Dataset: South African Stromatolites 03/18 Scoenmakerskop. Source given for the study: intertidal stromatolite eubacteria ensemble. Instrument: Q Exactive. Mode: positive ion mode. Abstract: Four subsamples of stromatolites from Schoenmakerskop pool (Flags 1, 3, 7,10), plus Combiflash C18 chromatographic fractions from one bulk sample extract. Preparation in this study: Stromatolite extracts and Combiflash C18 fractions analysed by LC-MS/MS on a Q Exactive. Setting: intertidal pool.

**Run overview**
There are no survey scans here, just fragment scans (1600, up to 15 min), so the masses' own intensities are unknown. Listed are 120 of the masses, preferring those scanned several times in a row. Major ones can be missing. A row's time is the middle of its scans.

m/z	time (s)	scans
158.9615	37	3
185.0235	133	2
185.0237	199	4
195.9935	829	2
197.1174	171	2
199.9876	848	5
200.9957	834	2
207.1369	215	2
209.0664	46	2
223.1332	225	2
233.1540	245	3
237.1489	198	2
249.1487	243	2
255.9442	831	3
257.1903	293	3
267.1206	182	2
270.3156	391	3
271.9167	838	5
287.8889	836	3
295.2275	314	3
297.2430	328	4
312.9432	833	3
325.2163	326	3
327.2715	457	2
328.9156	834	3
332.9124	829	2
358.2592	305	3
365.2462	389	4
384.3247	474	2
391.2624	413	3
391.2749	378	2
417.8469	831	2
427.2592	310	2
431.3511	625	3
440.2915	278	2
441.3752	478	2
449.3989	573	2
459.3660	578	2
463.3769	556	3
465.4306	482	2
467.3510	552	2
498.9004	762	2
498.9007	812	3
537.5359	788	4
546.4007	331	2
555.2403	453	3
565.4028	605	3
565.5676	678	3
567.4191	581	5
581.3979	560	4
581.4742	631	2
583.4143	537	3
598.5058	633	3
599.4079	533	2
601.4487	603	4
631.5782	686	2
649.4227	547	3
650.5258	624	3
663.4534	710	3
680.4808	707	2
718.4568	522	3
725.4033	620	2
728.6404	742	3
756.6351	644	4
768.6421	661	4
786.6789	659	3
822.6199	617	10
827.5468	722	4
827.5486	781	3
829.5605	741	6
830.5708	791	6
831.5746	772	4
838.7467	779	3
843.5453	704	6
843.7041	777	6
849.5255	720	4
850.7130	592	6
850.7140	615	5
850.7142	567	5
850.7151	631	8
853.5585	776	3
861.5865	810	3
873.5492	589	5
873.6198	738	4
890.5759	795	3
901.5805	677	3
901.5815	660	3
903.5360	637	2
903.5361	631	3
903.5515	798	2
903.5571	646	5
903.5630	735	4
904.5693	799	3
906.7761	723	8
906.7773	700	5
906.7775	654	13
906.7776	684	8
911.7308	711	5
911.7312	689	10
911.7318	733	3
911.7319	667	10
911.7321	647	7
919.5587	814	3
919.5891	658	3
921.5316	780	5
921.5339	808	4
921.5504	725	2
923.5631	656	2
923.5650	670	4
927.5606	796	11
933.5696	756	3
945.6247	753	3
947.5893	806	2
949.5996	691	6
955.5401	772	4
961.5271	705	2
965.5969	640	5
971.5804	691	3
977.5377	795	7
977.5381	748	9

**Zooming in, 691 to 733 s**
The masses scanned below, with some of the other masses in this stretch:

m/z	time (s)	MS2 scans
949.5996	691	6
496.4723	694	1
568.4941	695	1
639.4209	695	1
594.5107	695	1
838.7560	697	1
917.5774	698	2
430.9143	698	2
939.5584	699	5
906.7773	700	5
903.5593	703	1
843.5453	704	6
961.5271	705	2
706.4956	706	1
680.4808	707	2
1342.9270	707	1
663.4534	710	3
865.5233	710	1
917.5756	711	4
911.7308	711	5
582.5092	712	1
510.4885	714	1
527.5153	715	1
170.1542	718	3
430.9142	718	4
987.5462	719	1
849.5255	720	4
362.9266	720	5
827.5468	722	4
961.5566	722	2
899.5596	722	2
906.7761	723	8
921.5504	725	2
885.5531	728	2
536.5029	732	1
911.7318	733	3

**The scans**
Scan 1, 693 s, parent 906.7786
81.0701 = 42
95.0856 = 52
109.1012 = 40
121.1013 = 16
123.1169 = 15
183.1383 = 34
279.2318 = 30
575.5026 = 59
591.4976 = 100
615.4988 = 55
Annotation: Best ion formula, uncertain: C55H104NO8+.
Peak assignments: m/z 81.0701 C6H9+ | m/z 95.0856 C7H11+ | m/z 109.1012 C8H13+ | m/z 121.1013 C9H13+ | m/z 123.1169 C9H15+ | m/z 183.1383 C11H19O2+ | m/z 279.2318 C18H31O2+ | m/z 575.5026 C37H67O4+ | m/z 591.4976 C37H67O5+

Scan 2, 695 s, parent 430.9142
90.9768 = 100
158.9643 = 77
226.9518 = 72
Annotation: Reads as salt cluster ion. Confidence 0.84.

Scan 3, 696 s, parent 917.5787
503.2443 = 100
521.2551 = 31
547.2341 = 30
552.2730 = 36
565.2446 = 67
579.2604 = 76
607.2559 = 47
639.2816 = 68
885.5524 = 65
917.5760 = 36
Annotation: Best ion formula, uncertain: C56H77N4O7+. Confidence 0.54.
Structure candidates for C56H76N4O7 [M+H]+, most likely first: 27% C=Cc1c(C)c2cc3nc(c4c5nc(cc6[nH]c(cc1[nH]2)c(C)c6CC)C(C)=C5C(=O)OC4(OC)C(=O)OC)C(CCC(=O)OCC=C(C)CCCC(C)CCCC(C)CCCC(C)C)C3C | 4% C=Cc1c2[nH]c(c1C)C=C1N=C(C(=C(O)C(=O)OC)C3=NC(=CC4=NC(=C2)C(C)=C4CC)C(C)=C3C(=O)OC)C(CCC(=O)OCC=C(C)CCCC(C)CCCC(C)CCCC(C)C)C1C | 69% something else
Peak assignments: m/z 547.2341 C33H31N4O4+ | m/z 565.2446 C33H33N4O5+ | m/z 579.2604 C34H35N4O5+ | m/z 607.2559 C35H35N4O6+ | m/z 639.2816 C36H39N4O7+ | m/z 885.5524 C55H73N4O6+ | m/z 917.5760 C56H77N4O7+ (precursor)

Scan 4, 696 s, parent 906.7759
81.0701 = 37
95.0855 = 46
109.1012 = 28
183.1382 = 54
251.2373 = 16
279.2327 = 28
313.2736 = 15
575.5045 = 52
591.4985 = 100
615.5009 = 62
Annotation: Best ion formula, uncertain: C55H104NO8+.
Peak assignments: m/z 81.0701 C6H9+ | m/z 95.0855 C7H11+ | m/z 109.1012 C8H13+ | m/z 183.1382 C11H19O2+ | m/z 251.2373 C17H31O+ | m/z 279.2327 C18H31O2+ | m/z 313.2736 C19H37O3+ | m/z 575.5045 C37H67O4+ | m/z 591.4985 C37H67O5+

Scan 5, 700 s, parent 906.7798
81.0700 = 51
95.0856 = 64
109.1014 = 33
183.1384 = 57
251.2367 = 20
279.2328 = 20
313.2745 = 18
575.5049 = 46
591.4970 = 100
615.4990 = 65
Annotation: Best ion formula, uncertain: C55H104NO8+.
Peak assignments: m/z 81.0700 C6H9+ | m/z 95.0856 C7H11+ | m/z 109.1014 C8H13+ | m/z 183.1384 C11H19O2+ | m/z 251.2367 C17H31O+ | m/z 279.2328 C18H31O2+ | m/z 313.2745 C19H37O3+ | m/z 575.5049 C37H67O4+ | m/z 591.4970 C37H67O5+

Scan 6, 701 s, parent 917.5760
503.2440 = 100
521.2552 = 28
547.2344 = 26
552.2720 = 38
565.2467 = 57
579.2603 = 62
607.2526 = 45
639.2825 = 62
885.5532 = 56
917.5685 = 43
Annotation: Best ion formula, uncertain: C56H77N4O7+. Confidence 0.54.
Structure candidates for C56H76N4O7 [M+H]+, most likely first: 27% C=Cc1c(C)c2cc3nc(c4c5nc(cc6[nH]c(cc1[nH]2)c(C)c6CC)C(C)=C5C(=O)OC4(OC)C(=O)OC)C(CCC(=O)OCC=C(C)CCCC(C)CCCC(C)CCCC(C)C)C3C | 4% C=Cc1c2[nH]c(c1C)C=C1N=C(C(=C(O)C(=O)OC)C3=NC(=CC4=NC(=C2)C(C)=C4CC)C(C)=C3C(=O)OC)C(CCC(=O)OCC=C(C)CCCC(C)CCCC(C)CCCC(C)C)C1C | 69% something else
Peak assignments: m/z 547.2344 C33H31N4O4+ | m/z 552.2720 C30H38N3O7+ | m/z 579.2603 C34H35N4O5+ | m/z 639.2825 C36H39N4O7+ | m/z 885.5532 C55H73N4O6+

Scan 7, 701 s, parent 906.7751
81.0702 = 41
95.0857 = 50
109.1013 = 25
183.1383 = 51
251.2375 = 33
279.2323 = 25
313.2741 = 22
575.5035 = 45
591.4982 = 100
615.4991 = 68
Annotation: Best ion formula, uncertain: C55H104NO8+.
Peak assignments: m/z 81.0702 C6H9+ | m/z 95.0857 C7H11+ | m/z 109.1013 C8H13+ | m/z 183.1383 C11H19O2+ | m/z 251.2375 C17H31O+ | m/z 279.2323 C18H31O2+ | m/z 313.2741 C19H37O3+ | m/z 575.5035 C37H67O4+ | m/z 591.4982 C37H67O5+

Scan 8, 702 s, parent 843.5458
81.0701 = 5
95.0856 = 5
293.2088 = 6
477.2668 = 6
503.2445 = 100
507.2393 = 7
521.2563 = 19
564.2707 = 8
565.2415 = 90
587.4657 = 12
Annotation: Best ion formula, uncertain: C53H71N4O5+. Confidence 0.54.
Peak assignments: m/z 81.0701 C6H9+ | m/z 95.0856 C7H11+ | m/z 503.2445 C32H31N4O2+ | m/z 507.2393 C31H31N4O3+ | m/z 521.2563 C32H33N4O3+ | m/z 587.4657 C37H63O5+

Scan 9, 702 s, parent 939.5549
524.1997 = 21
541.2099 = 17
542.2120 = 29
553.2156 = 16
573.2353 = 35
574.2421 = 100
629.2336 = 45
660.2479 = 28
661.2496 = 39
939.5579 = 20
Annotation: Formula: undetermined. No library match.

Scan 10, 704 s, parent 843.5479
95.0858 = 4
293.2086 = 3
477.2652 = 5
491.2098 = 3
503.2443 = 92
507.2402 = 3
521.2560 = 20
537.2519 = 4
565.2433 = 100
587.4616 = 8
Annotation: Best ion formula, uncertain: C53H71N4O5+. Confidence 0.54.
Peak assignments: m/z 503.2443 C32H31N4O2+ | m/z 521.2560 C32H33N4O3+ | m/z 565.2433 C33H33N4O5+ | m/z 587.4616 C44H59+

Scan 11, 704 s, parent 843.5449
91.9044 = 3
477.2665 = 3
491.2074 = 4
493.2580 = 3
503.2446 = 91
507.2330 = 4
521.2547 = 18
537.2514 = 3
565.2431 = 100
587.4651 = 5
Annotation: Best ion formula, uncertain: C53H71N4O5+. Confidence 0.54.
Peak assignments: m/z 491.2074 C30H27N4O3+ | m/z 503.2446 C32H31N4O2+ | m/z 521.2547 C32H33N4O3+ | m/z 565.2431 C33H33N4O5+ | m/z 587.4651 C37H63O5+

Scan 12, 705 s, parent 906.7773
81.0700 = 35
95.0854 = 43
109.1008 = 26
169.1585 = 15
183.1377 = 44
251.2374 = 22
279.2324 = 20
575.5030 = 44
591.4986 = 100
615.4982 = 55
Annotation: Best ion formula, uncertain: C55H104NO8+.
Peak assignments: m/z 81.0700 C6H9+ | m/z 95.0854 C7H11+ | m/z 109.1008 C8H13+ | m/z 169.1585 C11H21O+ | m/z 183.1377 C11H19O2+ | m/z 251.2374 C17H31O+ | m/z 279.2324 C18H31O2+ | m/z 575.5030 C37H67O4+ | m/z 591.4986 C37H67O5+

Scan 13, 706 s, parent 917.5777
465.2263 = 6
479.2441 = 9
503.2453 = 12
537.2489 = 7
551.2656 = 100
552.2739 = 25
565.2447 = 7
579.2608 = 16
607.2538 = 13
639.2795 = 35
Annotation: Best ion formula, uncertain: C56H77N4O7+. Confidence 0.54.
Structure candidates for C56H76N4O7 [M+H]+, most likely first: 27% C=Cc1c(C)c2cc3nc(c4c5nc(cc6[nH]c(cc1[nH]2)c(C)c6CC)C(C)=C5C(=O)OC4(OC)C(=O)OC)C(CCC(=O)OCC=C(C)CCCC(C)CCCC(C)CCCC(C)C)C3C | 4% C=Cc1c2[nH]c(c1C)C=C1N=C(C(=C(O)C(=O)OC)C3=NC(=CC4=NC(=C2)C(C)=C4CC)C(C)=C3C(=O)OC)C(CCC(=O)OCC=C(C)CCCC(C)CCCC(C)CCCC(C)C)C1C | 69% something else
Peak assignments: m/z 537.2489 C32H33N4O4+ | m/z 551.2656 C33H35N4O4+ | m/z 552.2739 C35H38NO5+ | m/z 565.2447 C33H33N4O5+ | m/z 579.2608 C34H35N4O5+ | m/z 607.2538 C35H35N4O6+ | m/z 639.2795 C36H39N4O7+

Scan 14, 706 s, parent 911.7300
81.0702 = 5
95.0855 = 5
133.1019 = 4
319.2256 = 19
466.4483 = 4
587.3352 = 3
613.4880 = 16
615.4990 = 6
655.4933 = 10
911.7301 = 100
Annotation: Best ion formula, uncertain: C55H100NaO8+.
Peak assignments: m/z 81.0702 C6H9+ | m/z 95.0855 C7H11+ | m/z 133.1019 C10H13+ | m/z 655.4933 C39H68NaO6+ | m/z 911.7301 C55H100NaO8+ (precursor)

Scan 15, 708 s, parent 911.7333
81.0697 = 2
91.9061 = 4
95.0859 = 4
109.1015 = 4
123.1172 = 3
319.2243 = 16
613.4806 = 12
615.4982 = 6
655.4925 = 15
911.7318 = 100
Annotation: Best ion formula, uncertain: C55H100NaO8+.
Peak assignments: m/z 81.0697 C6H9+ | m/z 95.0859 C7H11+ | m/z 109.1015 C8H13+ | m/z 123.1172 C9H15+ | m/z 319.2243 C18H32NaO3+ | m/z 655.4925 C39H68NaO6+ | m/z 911.7318 C55H100NaO8+ (precursor)

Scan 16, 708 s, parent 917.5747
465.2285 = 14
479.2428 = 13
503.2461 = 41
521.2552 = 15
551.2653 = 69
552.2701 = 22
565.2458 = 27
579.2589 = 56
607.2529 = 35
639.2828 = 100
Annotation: Best ion formula, uncertain: C56H77N4O7+. Confidence 0.54.
Structure candidates for C56H76N4O7 [M+H]+, most likely first: 27% C=Cc1c(C)c2cc3nc(c4c5nc(cc6[nH]c(cc1[nH]2)c(C)c6CC)C(C)=C5C(=O)OC4(OC)C(=O)OC)C(CCC(=O)OCC=C(C)CCCC(C)CCCC(C)CCCC(C)C)C3C | 4% C=Cc1c2[nH]c(c1C)C=C1N=C(C(=C(O)C(=O)OC)C3=NC(=CC4=NC(=C2)C(C)=C4CC)C(C)=C3C(=O)OC)C(CCC(=O)OCC=C(C)CCCC(C)CCCC(C)CCCC(C)C)C1C | 69% something else
Peak assignments: m/z 551.2653 C33H35N4O4+ | m/z 565.2458 C33H33N4O5+ | m/z 579.2589 C34H35N4O5+ | m/z 607.2529 C35H35N4O6+ | m/z 639.2828 C36H39N4O7+

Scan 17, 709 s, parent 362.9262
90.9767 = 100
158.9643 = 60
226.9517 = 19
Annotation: Reads as salt cluster ion. Confidence 0.80.

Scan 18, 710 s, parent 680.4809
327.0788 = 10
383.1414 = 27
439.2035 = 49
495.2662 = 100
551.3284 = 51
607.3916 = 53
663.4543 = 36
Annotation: [M+NH4]+ of C42H63O4P, probably Tris(2,4-di-tert-butylphenyl)phosphate, CC(C)(C)c1ccc(OP(=O)(Oc2ccc(C(C)(C)C)cc2C(C)(C)C)Oc2ccc(C(C)(C)C)cc2C(C)(C)C)c(C(C)(C)C)c1. Confidence 0.84. Likely class: Organic phosphoric acids and derivatives.
Structure candidates for C42H63O4P [M+NH4]+, most likely first: 84% Tris(2,4-di-tert-butylphenyl)phosphate, CC(C)(C)c1ccc(OP(=O)(Oc2ccc(C(C)(C)C)cc2C(C)(C)C)Oc2ccc(C(C)(C)C)cc2C(C)(C)C)c(C(C)(C)C)c1 | 16% something else
Peak assignments: m/z 327.0788 C18H16O4P+ | m/z 383.1414 C22H24O4P+ | m/z 439.2035 C26H32O4P+ | m/z 495.2662 C30H40O4P+ | m/z 551.3284 C34H48O4P+ | m/z 607.3916 C38H56O4P+ | m/z 663.4543 C42H64O4P+

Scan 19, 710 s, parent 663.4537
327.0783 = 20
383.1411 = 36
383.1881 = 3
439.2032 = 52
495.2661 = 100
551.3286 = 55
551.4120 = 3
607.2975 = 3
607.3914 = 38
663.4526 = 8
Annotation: Elutes with scan 18, and the two masses fit one molecule, C42H63O4P, as [M+NH4]+ there and [M+H]+ here. [M+H]+, C42H63O4P, CC(C)(C)c1ccc(OP(=O)(Oc2ccc(C(C)(C)C)cc2C(C)(C)C)Oc2ccc(C(C)(C)C)cc2C(C)(C)C)c(C(C)(C)C)c1, Tris(2,4-di-tert-butylphenyl)phosphate [level 2]. Belongs to Organic acids and derivatives > Organic phosphoric acids and derivatives.
Peak assignments: m/z 383.1411 C22H24O4P+ | m/z 439.2032 C26H32O4P+ | m/z 495.2661 C30H40O4P+ | m/z 551.3286 C34H48O4P+ | m/z 607.3914 C38H56O4P+ | m/z 663.4526 C42H64O4P+ (precursor)

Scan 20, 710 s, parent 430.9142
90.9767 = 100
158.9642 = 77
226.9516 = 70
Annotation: Reads as salt cluster ion. Confidence 0.84.

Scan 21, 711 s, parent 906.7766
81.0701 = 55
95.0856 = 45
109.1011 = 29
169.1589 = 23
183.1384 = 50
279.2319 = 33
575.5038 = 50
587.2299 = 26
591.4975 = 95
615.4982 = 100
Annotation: Composition C55H104NO8+; not identified further. Confidence 0.97. Likely class: Glycerolipids.
Peak assignments: m/z 81.0701 C6H9+ | m/z 95.0856 C7H11+ | m/z 109.1011 C8H13+ | m/z 169.1589 C11H21O+ | m/z 183.1384 C11H19O2+ | m/z 279.2319 C18H31O2+ | m/z 575.5038 C37H67O4+ | m/z 591.4975 C37H67O5+

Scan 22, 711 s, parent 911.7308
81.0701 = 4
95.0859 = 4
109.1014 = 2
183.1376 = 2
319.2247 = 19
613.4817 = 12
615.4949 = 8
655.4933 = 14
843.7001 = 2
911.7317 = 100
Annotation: Best ion formula, uncertain: C55H100NaO8+.
Peak assignments: m/z 81.0701 C6H9+ | m/z 95.0859 C7H11+ | m/z 109.1014 C8H13+ | m/z 183.1376 C11H19O2+ | m/z 319.2247 C18H32NaO3+ | m/z 615.4949 C37H68NaO5+ | m/z 655.4933 C39H68NaO6+ | m/z 911.7317 C55H100NaO8+ (precursor)

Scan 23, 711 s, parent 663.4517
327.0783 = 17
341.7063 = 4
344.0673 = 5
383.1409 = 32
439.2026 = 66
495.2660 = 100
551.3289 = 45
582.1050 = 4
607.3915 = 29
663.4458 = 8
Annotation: Appears at about the same time as scan 18, and together they fit one molecule, C42H63O4P, as [M+NH4]+ there and [M+H]+ here. Level 2: Tris(2,4-di-tert-butylphenyl)phosphate | C42H63O4P | [M+H]+ | CC(C)(C)c1ccc(OP(=O)(Oc2ccc(C(C)(C)C)cc2C(C)(C)C)Oc2ccc(C(C)(C)C)cc2C(C)(C)C)c(C(C)(C)C)c1. (Organic phosphoric acids and derivatives).
Peak assignments: m/z 383.1409 C22H24O4P+ | m/z 439.2026 C26H32O4P+ | m/z 495.2660 C30H40O4P+ | m/z 551.3289 C34H48O4P+ | m/z 607.3915 C38H56O4P+

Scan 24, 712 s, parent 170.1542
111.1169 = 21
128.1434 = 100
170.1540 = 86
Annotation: Likely formula C10H19NO ([M+H]+, ion C10H20NO+). Confidence 0.92.
Peak assignments: m/z 111.1169 C8H15+ | m/z 128.1434 C8H18N+ | m/z 170.1540 C10H20NO+ (precursor)

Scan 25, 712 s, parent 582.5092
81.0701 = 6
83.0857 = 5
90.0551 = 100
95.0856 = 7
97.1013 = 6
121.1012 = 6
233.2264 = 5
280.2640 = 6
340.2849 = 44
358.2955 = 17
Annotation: Composition C35H68NO5+; not identified further. Confidence 1.00. Likely class: Carboxylic acids and derivatives.
Peak assignments: m/z 81.0701 C6H9+ | m/z 83.0857 C6H11+ | m/z 90.0551 C3H8NO2+ | m/z 95.0856 C7H11+ | m/z 97.1013 C7H13+ | m/z 121.1012 C9H13+ | m/z 233.2264 C17H29+ | m/z 280.2640 C18H34NO+ | m/z 340.2849 C20H38NO3+ | m/z 358.2955 C20H40NO4+

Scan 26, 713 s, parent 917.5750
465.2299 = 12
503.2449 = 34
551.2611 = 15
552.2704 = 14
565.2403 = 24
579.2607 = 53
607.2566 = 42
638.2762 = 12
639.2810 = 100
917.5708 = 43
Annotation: Best ion formula, uncertain: C56H77N4O7+. Confidence 0.54.
Structure candidates for C56H76N4O7 [M+H]+, most likely first: 27% C=Cc1c(C)c2cc3nc(c4c5nc(cc6[nH]c(cc1[nH]2)c(C)c6CC)C(C)=C5C(=O)OC4(OC)C(=O)OC)C(CCC(=O)OCC=C(C)CCCC(C)CCCC(C)CCCC(C)C)C3C | 4% C=Cc1c2[nH]c(c1C)C=C1N=C(C(=C(O)C(=O)OC)C3=NC(=CC4=NC(=C2)C(C)=C4CC)C(C)=C3C(=O)OC)C(CCC(=O)OCC=C(C)CCCC(C)CCCC(C)CCCC(C)C)C1C | 69% something else
Peak assignments: m/z 465.2299 C29H29N4O2+ | m/z 551.2611 C30H37N3O7+• | m/z 552.2704 C30H38N3O7+ | m/z 579.2607 C34H35N4O5+ | m/z 607.2566 C35H35N4O6+ | m/z 638.2762 C36H38N4O7+• | m/z 639.2810 C36H39N4O7+ | m/z 917.5708 C56H77N4O7+ (precursor)

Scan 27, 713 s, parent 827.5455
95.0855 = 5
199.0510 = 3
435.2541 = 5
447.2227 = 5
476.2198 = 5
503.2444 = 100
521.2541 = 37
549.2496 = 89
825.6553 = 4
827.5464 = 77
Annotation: Best ion formula, uncertain: C53H71N4O4+. Confidence 0.66.
Structure candidates for C53H70N4O4 [M+H]+, most likely first: 8% C=Cc1c(C)c2cc3nc(c4c5[nH]c(cc6nc(cc1[nH]2)C(C)=C6CC)c(C)c5C(=O)C4=O)C(CCC(=O)OCC=C(C)CCCC(C)CCCC(C)CCCC(C)C)C3C (in silico) | 7% C=Cc1c(C)c2cc3nc(c4c5[nH]c(cc6nc(cc1[nH]2)C(C=O)=C6CC)c(C)c5C(=O)C4)C(CCC(=O)OCC=C(C)CCCC(C)CCCC(C)CCCC(C)C)C3C (in silico) | 85% something else
Peak assignments: m/z 95.0855 C7H11+ | m/z 503.2444 C32H31N4O2+ | m/z 521.2541 C32H33N4O3+ | m/z 549.2496 C33H33N4O4+ | m/z 827.5464 C53H71N4O4+ (precursor)

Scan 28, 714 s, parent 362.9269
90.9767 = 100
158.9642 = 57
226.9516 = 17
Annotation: Reads as salt cluster ion. Confidence 0.94.

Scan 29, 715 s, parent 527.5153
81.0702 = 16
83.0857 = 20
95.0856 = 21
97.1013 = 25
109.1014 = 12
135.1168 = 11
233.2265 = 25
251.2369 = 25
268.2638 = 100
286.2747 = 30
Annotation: Best ion formula, uncertain: C32H67N2O3+. Confidence 0.79.
Peak assignments: m/z 81.0702 C6H9+ | m/z 83.0857 C6H11+ | m/z 95.0856 C7H11+ | m/z 97.1013 C7H13+ | m/z 109.1014 C8H13+ | m/z 135.1168 C10H15+ | m/z 233.2265 C17H29+ | m/z 251.2369 C17H31O+ | m/z 268.2638 C17H34NO+ | m/z 286.2747 C17H36NO2+

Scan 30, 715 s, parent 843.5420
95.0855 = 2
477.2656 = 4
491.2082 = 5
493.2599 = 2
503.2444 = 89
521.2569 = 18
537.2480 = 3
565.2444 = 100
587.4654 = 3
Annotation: Best ion formula, uncertain: C53H71N4O5+. Confidence 0.54.
Peak assignments: m/z 491.2082 C30H27N4O3+ | m/z 503.2444 C32H31N4O2+ | m/z 565.2444 C33H33N4O5+

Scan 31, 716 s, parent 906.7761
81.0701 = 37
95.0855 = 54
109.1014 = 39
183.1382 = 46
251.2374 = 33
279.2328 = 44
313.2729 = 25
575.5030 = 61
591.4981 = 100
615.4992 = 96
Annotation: Best ion formula, uncertain: C55H104NO8+.
Peak assignments: m/z 81.0701 C6H9+ | m/z 95.0855 C7H11+ | m/z 109.1014 C8H13+ | m/z 183.1382 C11H19O2+ | m/z 251.2374 C17H31O+ | m/z 279.2328 C18H31O2+ | m/z 313.2729 C19H37O3+ | m/z 575.5030 C37H67O4+ | m/z 591.4981 C37H67O5+

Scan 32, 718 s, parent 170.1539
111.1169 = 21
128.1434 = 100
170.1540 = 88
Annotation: Likely formula C10H19NO ([M+H]+, ion C10H20NO+). Confidence 0.92.
Peak assignments: m/z 111.1169 C8H15+ | m/z 128.1434 C8H18N+ | m/z 170.1540 C10H20NO+ (precursor)

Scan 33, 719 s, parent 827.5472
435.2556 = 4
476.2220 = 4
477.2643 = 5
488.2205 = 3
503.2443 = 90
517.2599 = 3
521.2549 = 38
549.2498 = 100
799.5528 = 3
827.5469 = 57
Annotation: Best ion formula, uncertain: C53H71N4O4+. Confidence 0.66.
Structure candidates for C53H70N4O4 [M+H]+, most likely first: 8% C=Cc1c(C)c2cc3nc(c4c5[nH]c(cc6nc(cc1[nH]2)C(C)=C6CC)c(C)c5C(=O)C4=O)C(CCC(=O)OCC=C(C)CCCC(C)CCCC(C)CCCC(C)C)C3C (in silico) | 7% C=Cc1c(C)c2cc3nc(c4c5[nH]c(cc6nc(cc1[nH]2)C(C=O)=C6CC)c(C)c5C(=O)C4)C(CCC(=O)OCC=C(C)CCCC(C)CCCC(C)CCCC(C)C)C3C (in silico) | 85% something else
Peak assignments: m/z 476.2220 C32H30NO3+ | m/z 477.2643 C31H33N4O+ | m/z 503.2443 C32H31N4O2+ | m/z 521.2549 C32H33N4O3+ | m/z 549.2498 C33H33N4O4+ | m/z 827.5469 C53H71N4O4+ (precursor)

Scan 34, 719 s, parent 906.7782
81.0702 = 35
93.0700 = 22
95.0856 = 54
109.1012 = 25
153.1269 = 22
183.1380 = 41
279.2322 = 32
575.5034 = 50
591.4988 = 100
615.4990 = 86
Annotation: Best ion formula, uncertain: C55H104NO8+.
Peak assignments: m/z 81.0702 C6H9+ | m/z 93.0700 C7H9+ | m/z 95.0856 C7H11+ | m/z 109.1012 C8H13+ | m/z 153.1269 C10H17O+ | m/z 183.1380 C11H19O2+ | m/z 279.2322 C18H31O2+ | m/z 575.5034 C37H67O4+ | m/z 591.4988 C37H67O5+

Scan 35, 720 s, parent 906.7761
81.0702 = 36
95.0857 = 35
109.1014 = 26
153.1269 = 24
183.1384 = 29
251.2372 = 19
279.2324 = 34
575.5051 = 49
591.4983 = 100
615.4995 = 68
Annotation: Best ion formula, uncertain: C55H104NO8+.
Peak assignments: m/z 81.0702 C6H9+ | m/z 95.0857 C7H11+ | m/z 109.1014 C8H13+ | m/z 153.1269 C10H17O+ | m/z 183.1384 C11H19O2+ | m/z 251.2372 C17H31O+ | m/z 279.2324 C18H31O2+ | m/z 575.5051 C37H67O4+ | m/z 591.4983 C37H67O5+

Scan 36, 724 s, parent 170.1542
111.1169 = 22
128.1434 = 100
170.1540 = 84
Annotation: Likely formula C10H19NO ([M+H]+, ion C10H20NO+). Confidence 0.92.
Peak assignments: m/z 111.1169 C8H15+ | m/z 128.1434 C8H18N+ | m/z 170.1540 C10H20NO+ (precursor)

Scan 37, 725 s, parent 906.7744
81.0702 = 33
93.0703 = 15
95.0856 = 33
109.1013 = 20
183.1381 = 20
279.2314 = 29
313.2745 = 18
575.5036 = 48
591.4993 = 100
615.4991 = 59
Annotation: Best ion formula, uncertain: C55H104NO8+.
Peak assignments: m/z 81.0702 C6H9+ | m/z 93.0703 C7H9+ | m/z 95.0856 C7H11+ | m/z 109.1013 C8H13+ | m/z 183.1381 C11H19O2+ | m/z 279.2314 C18H31O2+ | m/z 313.2745 C19H37O3+ | m/z 575.5036 C37H67O4+ | m/z 591.4993 C37H67O5+

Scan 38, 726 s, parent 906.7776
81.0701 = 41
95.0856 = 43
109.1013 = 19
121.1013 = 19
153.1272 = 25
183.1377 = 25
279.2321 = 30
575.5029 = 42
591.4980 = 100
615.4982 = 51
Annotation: Best ion formula, uncertain: C55H104NO8+.
Peak assignments: m/z 81.0701 C6H9+ | m/z 95.0856 C7H11+ | m/z 109.1013 C8H13+ | m/z 121.1013 C9H13+ | m/z 153.1272 C10H17O+ | m/z 183.1377 C11H19O2+ | m/z 279.2321 C18H31O2+ | m/z 575.5029 C37H67O4+ | m/z 591.4980 C37H67O5+

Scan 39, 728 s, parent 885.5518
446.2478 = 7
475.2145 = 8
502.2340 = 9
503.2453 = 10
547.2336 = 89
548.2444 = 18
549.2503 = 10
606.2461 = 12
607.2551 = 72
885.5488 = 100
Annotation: Best ion formula, uncertain: C55H73N4O6+. Confidence 0.69.
Structure candidates for C55H72N4O6 [M+H]+, most likely first: 49% Pheophytin-b, C=Cc1c(C)c2cc3nc(c4c5[nH]c(cc6nc(cc1[nH]2)C(C=O)=C6CC)c(C)c5C(=O)C4C(=O)OC)C(CCC(=O)OCC=C(C)CCCC(C)CCCC(C)CCCC(C)C)C3C | 51% something else
Peak assignments: m/z 446.2478 C32H32NO+ | m/z 475.2145 C30H27N4O2+ | m/z 502.2340 C29H32N3O5+ | m/z 547.2336 C33H31N4O4+ | m/z 548.2444 C35H34NO5+ | m/z 549.2503 C33H33N4O4+ | m/z 606.2461 C35H34N4O6+• | m/z 607.2551 C35H35N4O6+ | m/z 885.5488 C55H73N4O6+ (precursor)

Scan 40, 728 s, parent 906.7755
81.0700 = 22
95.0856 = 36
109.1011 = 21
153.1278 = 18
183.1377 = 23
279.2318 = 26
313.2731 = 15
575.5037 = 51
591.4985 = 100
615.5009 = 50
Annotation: Best ion formula, uncertain: C55H104NO8+.
Peak assignments: m/z 81.0700 C6H9+ | m/z 95.0856 C7H11+ | m/z 109.1011 C8H13+ | m/z 153.1278 C10H17O+ | m/z 183.1377 C11H19O2+ | m/z 279.2318 C18H31O2+ | m/z 313.2731 C19H37O3+ | m/z 575.5037 C37H67O4+ | m/z 591.4985 C37H67O5+

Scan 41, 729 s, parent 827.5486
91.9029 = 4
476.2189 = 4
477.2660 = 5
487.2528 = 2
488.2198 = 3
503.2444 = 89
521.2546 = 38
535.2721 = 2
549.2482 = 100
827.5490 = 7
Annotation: Best ion formula, uncertain: C53H71N4O4+. Confidence 0.66.
Structure candidates for C53H70N4O4 [M+H]+, most likely first: 8% C=Cc1c(C)c2cc3nc(c4c5[nH]c(cc6nc(cc1[nH]2)C(C)=C6CC)c(C)c5C(=O)C4=O)C(CCC(=O)OCC=C(C)CCCC(C)CCCC(C)CCCC(C)C)C3C (in silico) | 7% C=Cc1c(C)c2cc3nc(c4c5[nH]c(cc6nc(cc1[nH]2)C(C=O)=C6CC)c(C)c5C(=O)C4)C(CCC(=O)OCC=C(C)CCCC(C)CCCC(C)CCCC(C)C)C3C (in silico) | 85% something else
Peak assignments: m/z 477.2660 C31H33N4O+ | m/z 503.2444 C32H31N4O2+ | m/z 521.2546 C32H33N4O3+ | m/z 549.2482 C33H33N4O4+ | m/z 827.5490 C53H71N4O4+ (precursor)

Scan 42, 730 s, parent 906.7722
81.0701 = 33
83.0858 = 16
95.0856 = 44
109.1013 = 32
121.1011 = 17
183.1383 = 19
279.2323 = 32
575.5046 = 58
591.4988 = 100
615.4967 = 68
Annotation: Best ion formula, uncertain: C55H104NO8+.
Peak assignments: m/z 81.0701 C6H9+ | m/z 83.0858 C6H11+ | m/z 95.0856 C7H11+ | m/z 109.1013 C8H13+ | m/z 121.1011 C9H13+ | m/z 183.1383 C11H19O2+ | m/z 279.2323 C18H31O2+ | m/z 575.5046 C37H67O4+ | m/z 591.4988 C37H67O5+

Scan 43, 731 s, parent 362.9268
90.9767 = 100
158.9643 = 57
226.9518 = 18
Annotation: Reads as salt cluster ion. Confidence 0.80.

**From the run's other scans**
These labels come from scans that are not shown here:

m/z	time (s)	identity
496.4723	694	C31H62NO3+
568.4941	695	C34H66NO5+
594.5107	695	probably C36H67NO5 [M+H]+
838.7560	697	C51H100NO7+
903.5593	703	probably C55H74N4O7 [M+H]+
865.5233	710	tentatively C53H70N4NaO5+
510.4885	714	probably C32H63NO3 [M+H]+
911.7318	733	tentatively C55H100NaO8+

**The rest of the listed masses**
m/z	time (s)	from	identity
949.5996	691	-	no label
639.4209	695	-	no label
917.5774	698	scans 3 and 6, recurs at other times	tentatively C56H77N4O7+ (perhaps background, or a peak's tail)
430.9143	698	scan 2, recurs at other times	probably a salt cluster ion (perhaps background, or a peak's tail)
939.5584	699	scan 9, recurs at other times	no label (perhaps background, or a peak's tail)
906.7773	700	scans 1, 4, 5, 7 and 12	tentatively C55H104NO8+
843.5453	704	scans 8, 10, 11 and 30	tentatively C53H71N4O5+
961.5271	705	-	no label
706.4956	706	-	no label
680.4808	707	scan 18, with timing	probably [M+NH4]+ of the molecule that gives 663.4534 (putatively Tris(2,4-di-tert-butylphenyl)phosphate), usually a lab contaminant
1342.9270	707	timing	probably [2M+NH4]+ of the molecule that gives 663.4534 (putatively Tris(2,4-di-tert-butylphenyl)phosphate), usually a lab contaminant
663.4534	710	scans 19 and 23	putatively Tris(2,4-di-tert-butylphenyl)phosphate, C42H63O4P [M+H]+, usually a lab contaminant
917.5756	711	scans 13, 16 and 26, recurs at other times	tentatively C56H77N4O7+ (perhaps background, or a peak's tail)
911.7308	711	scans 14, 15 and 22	tentatively C55H100NaO8+
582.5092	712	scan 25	C35H68NO5+
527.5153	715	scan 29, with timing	probably [M+NH4]+ of the molecule that gives 510.4885 (C32H63NO3)
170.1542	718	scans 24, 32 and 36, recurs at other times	probably C10H19NO [M+H]+ (perhaps background, or a peak's tail)
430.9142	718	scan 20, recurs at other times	probably a salt cluster ion (perhaps background, or a peak's tail)
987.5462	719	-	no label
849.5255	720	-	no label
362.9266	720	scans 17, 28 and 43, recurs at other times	probably a salt cluster ion (perhaps background, or a peak's tail)
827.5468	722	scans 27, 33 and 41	tentatively C53H71N4O4+
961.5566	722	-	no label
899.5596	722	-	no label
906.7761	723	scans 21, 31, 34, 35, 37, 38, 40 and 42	C55H104NO8+
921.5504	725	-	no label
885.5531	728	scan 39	tentatively C55H73N4O6+
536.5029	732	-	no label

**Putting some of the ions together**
- At 710 s, 3 masses probably come from one molecule, putatively Tris(2,4-di-tert-butylphenyl)phosphate (C42H63O4P), usually a lab contaminant: 663.4534 [M+H]+, 680.4808 [M+NH4]+ and 1342.9270 [2M+NH4]+.
- At 714 s, 2 masses probably come from one molecule, C32H63NO3: 510.4885 [M+H]+ and 527.5153 [M+NH4]+.